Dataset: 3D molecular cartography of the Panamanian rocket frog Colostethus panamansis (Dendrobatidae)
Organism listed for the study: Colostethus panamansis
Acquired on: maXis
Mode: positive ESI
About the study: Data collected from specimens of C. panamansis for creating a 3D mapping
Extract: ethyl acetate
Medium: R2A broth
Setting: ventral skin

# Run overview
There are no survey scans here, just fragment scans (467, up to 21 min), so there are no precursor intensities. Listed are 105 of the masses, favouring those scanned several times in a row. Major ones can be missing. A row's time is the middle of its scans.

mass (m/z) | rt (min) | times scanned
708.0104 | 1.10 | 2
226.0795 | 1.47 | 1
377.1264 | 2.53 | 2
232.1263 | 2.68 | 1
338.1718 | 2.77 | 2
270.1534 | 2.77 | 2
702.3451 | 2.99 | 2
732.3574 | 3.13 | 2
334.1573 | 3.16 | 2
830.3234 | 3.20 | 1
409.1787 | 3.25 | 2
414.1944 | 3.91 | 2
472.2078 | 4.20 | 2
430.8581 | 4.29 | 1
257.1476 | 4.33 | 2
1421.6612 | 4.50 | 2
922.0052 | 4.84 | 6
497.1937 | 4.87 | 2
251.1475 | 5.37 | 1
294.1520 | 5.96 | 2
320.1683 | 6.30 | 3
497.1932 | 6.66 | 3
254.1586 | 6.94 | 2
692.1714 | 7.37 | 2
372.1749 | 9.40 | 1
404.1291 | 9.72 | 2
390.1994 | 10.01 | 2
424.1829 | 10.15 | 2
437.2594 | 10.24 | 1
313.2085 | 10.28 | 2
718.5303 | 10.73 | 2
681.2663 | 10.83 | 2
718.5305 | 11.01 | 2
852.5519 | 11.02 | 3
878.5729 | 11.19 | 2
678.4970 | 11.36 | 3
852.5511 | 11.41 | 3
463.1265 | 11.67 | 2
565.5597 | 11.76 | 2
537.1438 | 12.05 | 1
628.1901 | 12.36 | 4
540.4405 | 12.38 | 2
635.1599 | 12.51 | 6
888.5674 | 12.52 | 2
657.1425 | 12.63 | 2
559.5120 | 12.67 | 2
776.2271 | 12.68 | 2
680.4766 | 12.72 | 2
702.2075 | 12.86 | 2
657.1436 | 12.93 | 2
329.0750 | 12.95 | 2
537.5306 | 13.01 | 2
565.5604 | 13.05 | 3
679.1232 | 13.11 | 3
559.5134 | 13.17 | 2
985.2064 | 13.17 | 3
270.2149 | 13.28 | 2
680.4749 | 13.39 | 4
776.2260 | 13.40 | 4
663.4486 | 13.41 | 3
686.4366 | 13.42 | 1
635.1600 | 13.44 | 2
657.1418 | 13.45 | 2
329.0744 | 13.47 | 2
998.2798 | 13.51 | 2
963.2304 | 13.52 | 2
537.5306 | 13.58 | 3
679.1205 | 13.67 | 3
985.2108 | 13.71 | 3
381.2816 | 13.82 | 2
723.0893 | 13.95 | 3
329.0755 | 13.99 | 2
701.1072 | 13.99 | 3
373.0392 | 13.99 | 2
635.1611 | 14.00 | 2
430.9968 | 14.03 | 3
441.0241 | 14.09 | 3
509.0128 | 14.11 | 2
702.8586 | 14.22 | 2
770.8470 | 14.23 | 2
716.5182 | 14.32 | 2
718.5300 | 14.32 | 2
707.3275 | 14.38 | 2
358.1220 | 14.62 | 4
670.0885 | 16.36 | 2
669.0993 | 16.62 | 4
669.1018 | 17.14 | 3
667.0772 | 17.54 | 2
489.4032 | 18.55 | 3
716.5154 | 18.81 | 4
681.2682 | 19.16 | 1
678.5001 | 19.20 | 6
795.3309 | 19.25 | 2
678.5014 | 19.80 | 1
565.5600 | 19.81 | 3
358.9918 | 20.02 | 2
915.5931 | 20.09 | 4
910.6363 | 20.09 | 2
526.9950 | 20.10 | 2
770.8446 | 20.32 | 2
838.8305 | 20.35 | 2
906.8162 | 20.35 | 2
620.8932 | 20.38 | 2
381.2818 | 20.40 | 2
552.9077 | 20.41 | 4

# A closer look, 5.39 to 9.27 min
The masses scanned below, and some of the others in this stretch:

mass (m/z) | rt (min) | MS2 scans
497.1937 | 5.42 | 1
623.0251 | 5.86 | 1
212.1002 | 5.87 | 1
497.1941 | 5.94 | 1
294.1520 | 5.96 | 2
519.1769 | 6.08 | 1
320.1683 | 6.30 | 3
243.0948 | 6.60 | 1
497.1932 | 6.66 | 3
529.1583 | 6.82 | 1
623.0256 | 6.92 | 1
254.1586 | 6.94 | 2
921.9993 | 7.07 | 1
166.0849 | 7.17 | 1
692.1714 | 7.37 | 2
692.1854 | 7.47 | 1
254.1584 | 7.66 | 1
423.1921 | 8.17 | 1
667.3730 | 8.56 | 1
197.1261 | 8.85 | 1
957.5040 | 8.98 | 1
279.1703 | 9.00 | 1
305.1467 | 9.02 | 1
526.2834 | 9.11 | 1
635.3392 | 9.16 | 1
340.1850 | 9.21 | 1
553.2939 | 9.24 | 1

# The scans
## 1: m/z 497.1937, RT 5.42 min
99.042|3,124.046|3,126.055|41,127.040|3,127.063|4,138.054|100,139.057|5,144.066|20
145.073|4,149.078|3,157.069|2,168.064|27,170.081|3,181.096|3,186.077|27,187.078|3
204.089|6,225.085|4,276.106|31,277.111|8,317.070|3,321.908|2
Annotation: Likely (NAG)(NAM)-None, CC(=O)NC1C(OC2C(CO)OC(O)C(NC(C)=O)C2OC(C)C(=O)O)OC(CO)C(O)C1O or a close isomer (C19H32N2O13, [M+H]+). (p = 0.73). Class: Organooxygen compounds.
Candidates for C19H32N2O13 [M+H]+, with the chance of each:
(NAG)(NAM)-None, CC(=O)NC1C(OC2C(CO)OC(O)C(NC(C)=O)C2OC(C)C(=O)O)OC(CO)C(O)C1O (11%)
beta-MurNAc-(1->4)-GlcpNAc, CC(=O)NC1C(O)OC(CO)C(OC2OC(CO)C(O)C(OC(C)C(=O)O)C2NC(C)=O)C1O (11%)
not listed (78%)
Peaks:
m/z 276.106 C11H18NO7+
m/z 186.077 C8H12NO4+
m/z 168.064 C8H10NO3+
m/z 144.066 C6H10NO3+
m/z 138.054 C7H8NO2+
m/z 126.055 C6H8NO2+

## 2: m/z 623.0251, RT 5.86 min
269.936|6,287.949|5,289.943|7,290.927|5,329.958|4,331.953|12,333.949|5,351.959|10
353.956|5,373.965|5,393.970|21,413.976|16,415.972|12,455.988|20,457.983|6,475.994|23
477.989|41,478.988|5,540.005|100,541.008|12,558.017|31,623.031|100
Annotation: Reads as inorganic or metal-containing ion. (p = 0.80)

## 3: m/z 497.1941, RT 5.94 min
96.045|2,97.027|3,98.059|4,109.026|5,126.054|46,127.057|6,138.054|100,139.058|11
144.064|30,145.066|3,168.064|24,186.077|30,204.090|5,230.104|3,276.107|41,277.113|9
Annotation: Likely (NAG)(NAM)-None, CC(=O)NC1C(OC2C(CO)OC(O)C(NC(C)=O)C2OC(C)C(=O)O)OC(CO)C(O)C1O or a close isomer (C19H32N2O13, [M+H]+). (p = 0.74). Class: Organooxygen compounds.
Candidates for C19H32N2O13 [M+H]+, with the chance of each:
(NAG)(NAM)-None, CC(=O)NC1C(OC2C(CO)OC(O)C(NC(C)=O)C2OC(C)C(=O)O)OC(CO)C(O)C1O (11%)
beta-MurNAc-(1->4)-GlcpNAc, CC(=O)NC1C(O)OC(CO)C(OC2OC(CO)C(O)C(OC(C)C(=O)O)C2NC(C)=O)C1O (11%)
not listed (78%)
Peaks:
m/z 276.107 C11H18NO7+
m/z 186.077 C8H12NO4+
m/z 168.064 C8H10NO3+
m/z 138.054 C7H8NO2+
m/z 126.054 C6H8NO2+
m/z 98.059 C5H8NO+

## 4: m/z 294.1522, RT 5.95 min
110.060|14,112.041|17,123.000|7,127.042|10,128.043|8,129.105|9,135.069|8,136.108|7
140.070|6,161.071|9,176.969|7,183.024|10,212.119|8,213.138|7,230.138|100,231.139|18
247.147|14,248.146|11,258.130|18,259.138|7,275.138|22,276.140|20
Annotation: Ion C12H24NO7+, likely [M+H]+ of C12H23NO7; structure open. This scan alone may not settle the call. (p = 0.76).
Peaks:
m/z 230.138 C11H20NO4+ (loss of CH2O2 + H2O)
m/z 140.070 C7H10NO2+
m/z 112.041 C5H6NO2+
m/z 110.060 C6H8NO+

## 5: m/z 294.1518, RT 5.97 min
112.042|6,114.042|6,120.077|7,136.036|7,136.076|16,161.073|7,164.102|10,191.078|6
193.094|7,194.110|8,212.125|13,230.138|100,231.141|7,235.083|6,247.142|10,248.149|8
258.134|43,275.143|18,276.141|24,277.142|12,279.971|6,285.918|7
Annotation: Tentative composition C12H24NO7+. This scan alone may not settle the call. (p = 0.72).
Peaks:
m/z 276.141 C12H22NO6+ (loss of H2O)
m/z 258.134 C12H20NO5+ (loss of 2 H2O)
m/z 248.149 C11H22NO5+ (loss of CH2O2)
m/z 235.083 C9H15O7+ (loss of C3H9N)
m/z 230.138 C11H20NO4+ (loss of CH2O2 + H2O)
m/z 136.076 C8H10NO+

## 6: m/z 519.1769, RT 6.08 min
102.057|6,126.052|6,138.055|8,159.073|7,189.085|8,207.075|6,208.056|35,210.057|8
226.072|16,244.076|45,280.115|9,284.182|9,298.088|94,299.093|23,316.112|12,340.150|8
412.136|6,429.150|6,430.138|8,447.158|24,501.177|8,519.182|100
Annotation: Tentative composition C19H32N2NaO13+. Another ion of the same compound would help confirm this. (p = 0.56).
Peaks:
m/z 519.182 C19H32N2NaO13+ precursor
m/z 430.138 C18H24NO11+
m/z 298.088 C11H17NNaO7+
m/z 284.182 C13H27NNaO4+
m/z 280.115 C12H19NNaO5+
m/z 226.072 C10H12NO5+
m/z 210.057 C13H8NO2+
m/z 208.056 C8H11NNaO4+
m/z 159.073 C4H12N2NaO3+
m/z 138.055 C7H8NO2+
m/z 126.052 C4H9NNaO2+

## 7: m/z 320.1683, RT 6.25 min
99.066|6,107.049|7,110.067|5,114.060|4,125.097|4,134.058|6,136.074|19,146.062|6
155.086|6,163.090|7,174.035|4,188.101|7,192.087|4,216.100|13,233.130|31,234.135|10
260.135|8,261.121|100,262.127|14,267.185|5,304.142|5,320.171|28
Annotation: [M+H]+ of C15H21N5O3; a weak lead is N=C(N)NCCCC1NC(=O)C(Cc2ccc(O)cc2)NC1=O or something close to it. This scan alone may not settle the call. (p = 0.55).
Peaks:
m/z 320.171 C15H22N5O3+ precursor
m/z 304.142 C14H18N5O3+ (loss of CH4)
m/z 261.121 C14H17N2O3+ (loss of CH5N3)
m/z 233.130 C13H17N2O2+ (loss of C2H5N3O)
m/z 192.087 C8H10N5O+ (loss of C7H12O2)
m/z 188.101 C7H14N3O3+ (loss of C8H8N2)
m/z 155.086 C12H11+ (loss of C3H11N5O3)
m/z 146.062 C9H8NO+ (loss of C6H14N4O2)
m/z 125.097 C8H13O+ (loss of C7H9N5O2)
m/z 107.049 C7H7O+

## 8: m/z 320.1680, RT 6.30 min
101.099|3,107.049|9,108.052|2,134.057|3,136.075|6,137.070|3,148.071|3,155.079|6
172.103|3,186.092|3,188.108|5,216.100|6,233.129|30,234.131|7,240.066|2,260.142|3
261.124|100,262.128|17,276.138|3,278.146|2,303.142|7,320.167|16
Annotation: [M+H]+ of C15H21N5O3; a weak lead is N=C(N)NCCCC1NC(=O)C(Cc2ccc(O)cc2)NC1=O or something close to it. (p = 0.65).
Peaks:
m/z 303.142 C15H19N4O3+ (loss of NH3)
m/z 261.124 C14H17N2O3+ (loss of CH5N3)
m/z 233.129 C13H17N2O2+ (loss of C2H5N3O)
m/z 188.108 C12H14NO+ (loss of C3H8N4O2)
m/z 136.075 C8H10NO+ (loss of C7H12N4O2)
m/z 107.049 C7H7O+

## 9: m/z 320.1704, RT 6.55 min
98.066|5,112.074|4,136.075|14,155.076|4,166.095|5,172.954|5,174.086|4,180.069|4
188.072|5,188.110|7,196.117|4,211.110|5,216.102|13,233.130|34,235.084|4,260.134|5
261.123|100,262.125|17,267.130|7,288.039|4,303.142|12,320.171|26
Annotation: [M+H]+ of C15H21N5O3; a weak lead is N=C(N)NCCCC1NC(=O)C(Cc2ccc(O)cc2)NC1=O or something close to it. (p = 0.63).
Peaks:
m/z 320.171 C15H22N5O3+ precursor
m/z 303.142 C15H19N4O3+ (loss of NH3)
m/z 261.123 C14H17N2O3+ (loss of CH5N3)
m/z 233.130 C13H17N2O2+ (loss of C2H5N3O)
m/z 216.102 C13H14NO2+ (loss of C2H8N4O)
m/z 211.110 C10H15N2O3+ (loss of C5H7N3)
m/z 188.072 C11H10NO2+ (loss of C4H12N4O)
m/z 174.086 C6H12N3O3+ (loss of C9H10N2)
m/z 136.075 C8H10NO+ (loss of C7H12N4O2)

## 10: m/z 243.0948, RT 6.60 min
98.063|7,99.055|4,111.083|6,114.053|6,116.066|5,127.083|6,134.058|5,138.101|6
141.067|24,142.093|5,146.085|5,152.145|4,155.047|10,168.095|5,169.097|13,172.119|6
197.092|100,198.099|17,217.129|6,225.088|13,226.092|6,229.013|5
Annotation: Ion C10H15N2O5+, likely [M+H]+ of C10H14N2O5; structure open. (p = 0.91).
Candidates for C10H14N2O5 [M+H]+, with the chance of each:
O=C(O)CCC1NC(=O)C2CC(O)CN2C1=O (in silico) (13%)
O=C(O)C(O)CC1NC(=O)C2CCCN2C1=O (in silico) (3%)
not listed (84%)
Peaks:
m/z 225.088 C10H13N2O4+ (loss of H2O)
m/z 197.092 C9H13N2O3+ (loss of CH2O2)
m/z 169.097 C8H13N2O2+ (loss of C2H2O3)
m/z 141.067 C6H9N2O2+ (loss of C4H6O3)
m/z 134.058 C8H8NO+ (loss of C2H7NO4)
m/z 114.053 C5H8NO2+ (loss of C5H7NO3)
m/z 99.055 C4H7N2O+ (loss of C6H8O4)

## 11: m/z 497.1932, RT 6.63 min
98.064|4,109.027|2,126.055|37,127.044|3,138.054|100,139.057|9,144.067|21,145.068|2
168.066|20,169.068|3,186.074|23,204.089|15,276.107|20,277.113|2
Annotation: Likely (NAG)(NAM)-None, CC(=O)NC1C(OC2C(CO)OC(O)C(NC(C)=O)C2OC(C)C(=O)O)OC(CO)C(O)C1O or a close isomer (C19H32N2O13, [M+H]+). (p = 0.75). Class: Organooxygen compounds.
Candidates for C19H32N2O13 [M+H]+, with the chance of each:
(NAG)(NAM)-None, CC(=O)NC1C(OC2C(CO)OC(O)C(NC(C)=O)C2OC(C)C(=O)O)OC(CO)C(O)C1O (12%)
beta-MurNAc-(1->4)-GlcpNAc, CC(=O)NC1C(O)OC(CO)C(OC2OC(CO)C(O)C(OC(C)C(=O)O)C2NC(C)=O)C1O (12%)
not listed (76%)
Peaks:
m/z 276.107 C11H18NO7+
m/z 186.074 C8H12NO4+
m/z 168.066 C8H10NO3+
m/z 144.067 C6H10NO3+
m/z 138.054 C7H8NO2+
m/z 126.055 C6H8NO2+

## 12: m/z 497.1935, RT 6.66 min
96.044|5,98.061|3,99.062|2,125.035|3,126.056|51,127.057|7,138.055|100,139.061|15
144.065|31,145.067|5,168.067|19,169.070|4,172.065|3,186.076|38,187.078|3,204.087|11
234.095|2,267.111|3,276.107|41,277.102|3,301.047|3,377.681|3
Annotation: Likely (NAG)(NAM)-None, CC(=O)NC1C(OC2C(CO)OC(O)C(NC(C)=O)C2OC(C)C(=O)O)OC(CO)C(O)C1O or a close isomer (C19H32N2O13, [M+H]+). (p = 0.74). Class: Organooxygen compounds.
Candidates for C19H32N2O13 [M+H]+, with the chance of each:
(NAG)(NAM)-None, CC(=O)NC1C(OC2C(CO)OC(O)C(NC(C)=O)C2OC(C)C(=O)O)OC(CO)C(O)C1O (11%)
beta-MurNAc-(1->4)-GlcpNAc, CC(=O)NC1C(O)OC(CO)C(OC2OC(CO)C(O)C(OC(C)C(=O)O)C2NC(C)=O)C1O (11%)
not listed (78%)
Peaks:
m/z 276.107 C11H18NO7+
m/z 204.087 C8H14NO5+
m/z 186.076 C8H12NO4+
m/z 168.067 C8H10NO3+
m/z 144.065 C6H10NO3+
m/z 138.055 C7H8NO2+
m/z 126.056 C6H8NO2+
m/z 96.044 C5H6NO+

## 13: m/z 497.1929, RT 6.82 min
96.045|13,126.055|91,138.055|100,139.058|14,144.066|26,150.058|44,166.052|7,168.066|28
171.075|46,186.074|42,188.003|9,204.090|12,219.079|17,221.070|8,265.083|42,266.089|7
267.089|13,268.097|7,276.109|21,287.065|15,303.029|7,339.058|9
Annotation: [M+H]+ of C19H32N2O13; a weak lead is (NAG)(NAM)-None, CC(=O)NC1C(OC2C(CO)OC(O)C(NC(C)=O)C2OC(C)C(=O)O)OC(CO)C(O)C1O or something close to it. This scan alone may not settle the call. (p = 0.61).
Candidates for C19H32N2O13 [M+H]+, with the chance of each:
(NAG)(NAM)-None, CC(=O)NC1C(OC2C(CO)OC(O)C(NC(C)=O)C2OC(C)C(=O)O)OC(CO)C(O)C1O (17%)
beta-MurNAc-(1->4)-GlcpNAc, CC(=O)NC1C(O)OC(CO)C(OC2OC(CO)C(O)C(OC(C)C(=O)O)C2NC(C)=O)C1O (11%)
not listed (72%)
Peaks:
m/z 339.058 C11H15O12+ (loss of C8H18N2O)
m/z 303.029 C6H11N2O12+ (loss of C13H22O)
m/z 276.109 C11H18NO7+
m/z 268.097 C16H14NO3+
m/z 221.070 C14H9N2O+
m/z 186.074 C8H12NO4+
m/z 171.075 C7H11N2O3+
m/z 168.066 C8H10NO3+
m/z 144.066 C6H10NO3+
m/z 138.055 C7H8NO2+
m/z 126.055 C6H8NO2+
m/z 96.045 C5H6NO+

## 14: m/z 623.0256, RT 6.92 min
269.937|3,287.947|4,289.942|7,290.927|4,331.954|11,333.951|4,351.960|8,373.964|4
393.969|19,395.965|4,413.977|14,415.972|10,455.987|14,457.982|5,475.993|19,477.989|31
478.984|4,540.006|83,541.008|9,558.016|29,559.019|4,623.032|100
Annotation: Reads as inorganic or metal-containing ion. (p = 0.80)

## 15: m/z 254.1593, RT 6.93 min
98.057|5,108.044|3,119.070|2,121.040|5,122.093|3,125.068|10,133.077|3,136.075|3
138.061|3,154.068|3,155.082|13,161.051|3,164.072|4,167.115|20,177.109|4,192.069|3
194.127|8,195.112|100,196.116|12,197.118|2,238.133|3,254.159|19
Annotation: [M+H]+ of C11H19N5O2; a weak lead is Verpacamide A, NC(N)=NCCCC1NC(=O)C2CCCN2C1=O or something close to it. This scan alone may not settle the call. (p = 0.52).
Peaks:
m/z 254.159 C11H20N5O2+ precursor
m/z 195.112 C10H15N2O2+ (loss of CH5N3)
m/z 194.127 C10H16N3O+ (loss of CH4N2O)
m/z 164.072 C9H10NO2+ (loss of C2H10N4)
m/z 155.082 C7H11N2O2+ (loss of C4H9N3)
m/z 121.040 C6H5N2O+ (loss of C5H15N3O)

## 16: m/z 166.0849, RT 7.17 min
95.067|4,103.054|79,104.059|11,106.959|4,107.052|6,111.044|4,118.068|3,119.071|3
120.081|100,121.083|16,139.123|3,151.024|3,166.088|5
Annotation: [M+H]+ of C9H11NO2; best candidate, uncertain: Phenylalanine, NC(Cc1ccccc1)C(=O)O. (p = 0.61). Class: Carboxylic acids and derivatives.
Candidates for C9H11NO2 [M+H]+, with the chance of each:
Phenylalanine, NC(Cc1ccccc1)C(=O)O (61%)
not listed (39%)
Peaks:
m/z 166.088 C9H12NO2+ precursor
m/z 120.081 C8H10N+ (loss of CH2O2)
m/z 103.054 C8H7+ (loss of CH5NO2)

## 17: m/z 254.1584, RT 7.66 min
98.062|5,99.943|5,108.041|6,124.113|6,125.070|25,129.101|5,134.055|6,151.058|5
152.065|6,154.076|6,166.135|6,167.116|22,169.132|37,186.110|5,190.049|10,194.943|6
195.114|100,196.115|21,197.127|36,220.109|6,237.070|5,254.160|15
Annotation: [M+H]+ of C11H19N5O2; a weak lead is Verpacamide A, NC(N)=NCCCC1NC(=O)C2CCCN2C1=O or something close to it. (p = 0.60).
Peaks:
m/z 254.160 C11H20N5O2+ precursor
m/z 197.127 C10H17N2O2+ (loss of CH3N3)
m/z 195.114 C10H15N2O2+ (loss of CH5N3)
m/z 166.135 C9H16N3+ (loss of C2H4N2O2)
m/z 125.070 C6H9N2O+ (loss of C5H11N3O)
m/z 124.113 C8H14N+ (loss of C3H6N4O2)
m/z 98.062 C5H8NO+ (loss of C6H12N4O)

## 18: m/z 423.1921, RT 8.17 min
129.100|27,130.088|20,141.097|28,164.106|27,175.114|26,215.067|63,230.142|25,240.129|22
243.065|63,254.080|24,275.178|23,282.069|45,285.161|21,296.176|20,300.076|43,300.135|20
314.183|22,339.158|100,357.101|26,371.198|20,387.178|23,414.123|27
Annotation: By mass alone: 130.088 C6H12NO2+.

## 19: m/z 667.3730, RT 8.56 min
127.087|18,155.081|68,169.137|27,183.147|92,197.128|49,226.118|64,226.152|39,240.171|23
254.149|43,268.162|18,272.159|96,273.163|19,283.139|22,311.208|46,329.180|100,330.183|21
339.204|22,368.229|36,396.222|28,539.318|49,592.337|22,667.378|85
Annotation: Ion C30H51N8O9+, likely [M+H]+ of C30H50N8O9; structure open. (p = 0.80). Class: Polypeptides.
Peaks:
m/z 667.378 C30H51N8O9+ precursor
m/z 592.337 C29H46N5O8+ (loss of CH5N3O)
m/z 240.171 C12H22N3O2+
m/z 226.152 C6H20N5O4+
m/z 226.118 C10H16N3O3+
m/z 197.128 C10H17N2O2+
m/z 155.081 C7H11N2O2+
m/z 127.087 C6H11N2O+

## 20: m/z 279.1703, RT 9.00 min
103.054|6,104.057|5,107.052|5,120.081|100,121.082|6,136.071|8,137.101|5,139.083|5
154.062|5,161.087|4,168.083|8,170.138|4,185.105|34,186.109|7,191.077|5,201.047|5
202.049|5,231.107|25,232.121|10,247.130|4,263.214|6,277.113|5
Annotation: [M+H]+ of C15H22N2O3; a weak lead is Phenylalanylisoleucine, CCC(C)C(NC(=O)C(N)Cc1ccccc1)C(=O)O or something close to it. (p = 0.58). Class: Carboxylic acids and derivatives.
Peaks:
m/z 120.081 C8H10N+ (loss of C7H13NO3)
m/z 103.054 C8H7+ (loss of C7H16N2O3)

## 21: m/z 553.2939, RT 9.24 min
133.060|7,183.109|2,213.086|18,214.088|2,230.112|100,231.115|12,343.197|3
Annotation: Ion formula C25H41N6O8+; adduct and structure open. (p = 1.00).
Peaks:
m/z 213.086 C9H13N2O4+
m/z 133.060 C4H9N2O3+

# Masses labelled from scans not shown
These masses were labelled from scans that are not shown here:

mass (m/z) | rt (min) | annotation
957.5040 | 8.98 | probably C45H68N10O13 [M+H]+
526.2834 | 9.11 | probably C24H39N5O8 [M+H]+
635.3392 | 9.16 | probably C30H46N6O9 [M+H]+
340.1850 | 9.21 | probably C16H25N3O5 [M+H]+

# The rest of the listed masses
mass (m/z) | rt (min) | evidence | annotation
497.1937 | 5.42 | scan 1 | likely (NAG)(NAM)-None or an isomer, C19H32N2O13 [M+H]+
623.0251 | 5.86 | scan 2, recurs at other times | probably an inorganic or metal-containing ion (perhaps background, or a peak's tail)
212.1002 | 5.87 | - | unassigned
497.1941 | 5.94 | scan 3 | likely (NAG)(NAM)-None or an isomer, C19H32N2O13 [M+H]+
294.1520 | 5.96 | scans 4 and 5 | probably C12H23NO7 [M+H]+
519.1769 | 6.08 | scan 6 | tentatively C19H32N2NaO13+
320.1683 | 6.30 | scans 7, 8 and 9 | tentatively N=C(N)NCCCC1NC(=O)C(Cc2ccc(O)cc2)NC1=O or an isomer, C15H21N5O3 [M+H]+
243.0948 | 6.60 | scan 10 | probably C10H14N2O5 [M+H]+
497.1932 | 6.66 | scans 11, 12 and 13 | likely (NAG)(NAM)-None or an isomer, C19H32N2O13 [M+H]+
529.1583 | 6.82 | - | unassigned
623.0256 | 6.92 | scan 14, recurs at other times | probably an inorganic or metal-containing ion (perhaps background, or a peak's tail)
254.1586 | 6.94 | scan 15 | tentatively Verpacamide A or an isomer, C11H19N5O2 [M+H]+
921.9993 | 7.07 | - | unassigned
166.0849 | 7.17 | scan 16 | tentatively Phenylalanine, C9H11NO2 [M+H]+
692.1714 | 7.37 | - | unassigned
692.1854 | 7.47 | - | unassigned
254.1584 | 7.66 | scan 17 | tentatively Verpacamide A or an isomer, C11H19N5O2 [M+H]+
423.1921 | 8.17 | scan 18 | unassigned
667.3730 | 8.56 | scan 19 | probably C30H50N8O9 [M+H]+
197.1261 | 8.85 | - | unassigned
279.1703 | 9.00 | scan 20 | tentatively Phenylalanylisoleucine or an isomer, C15H22N2O3 [M+H]+
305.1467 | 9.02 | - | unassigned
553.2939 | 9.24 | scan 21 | C25H41N6O8+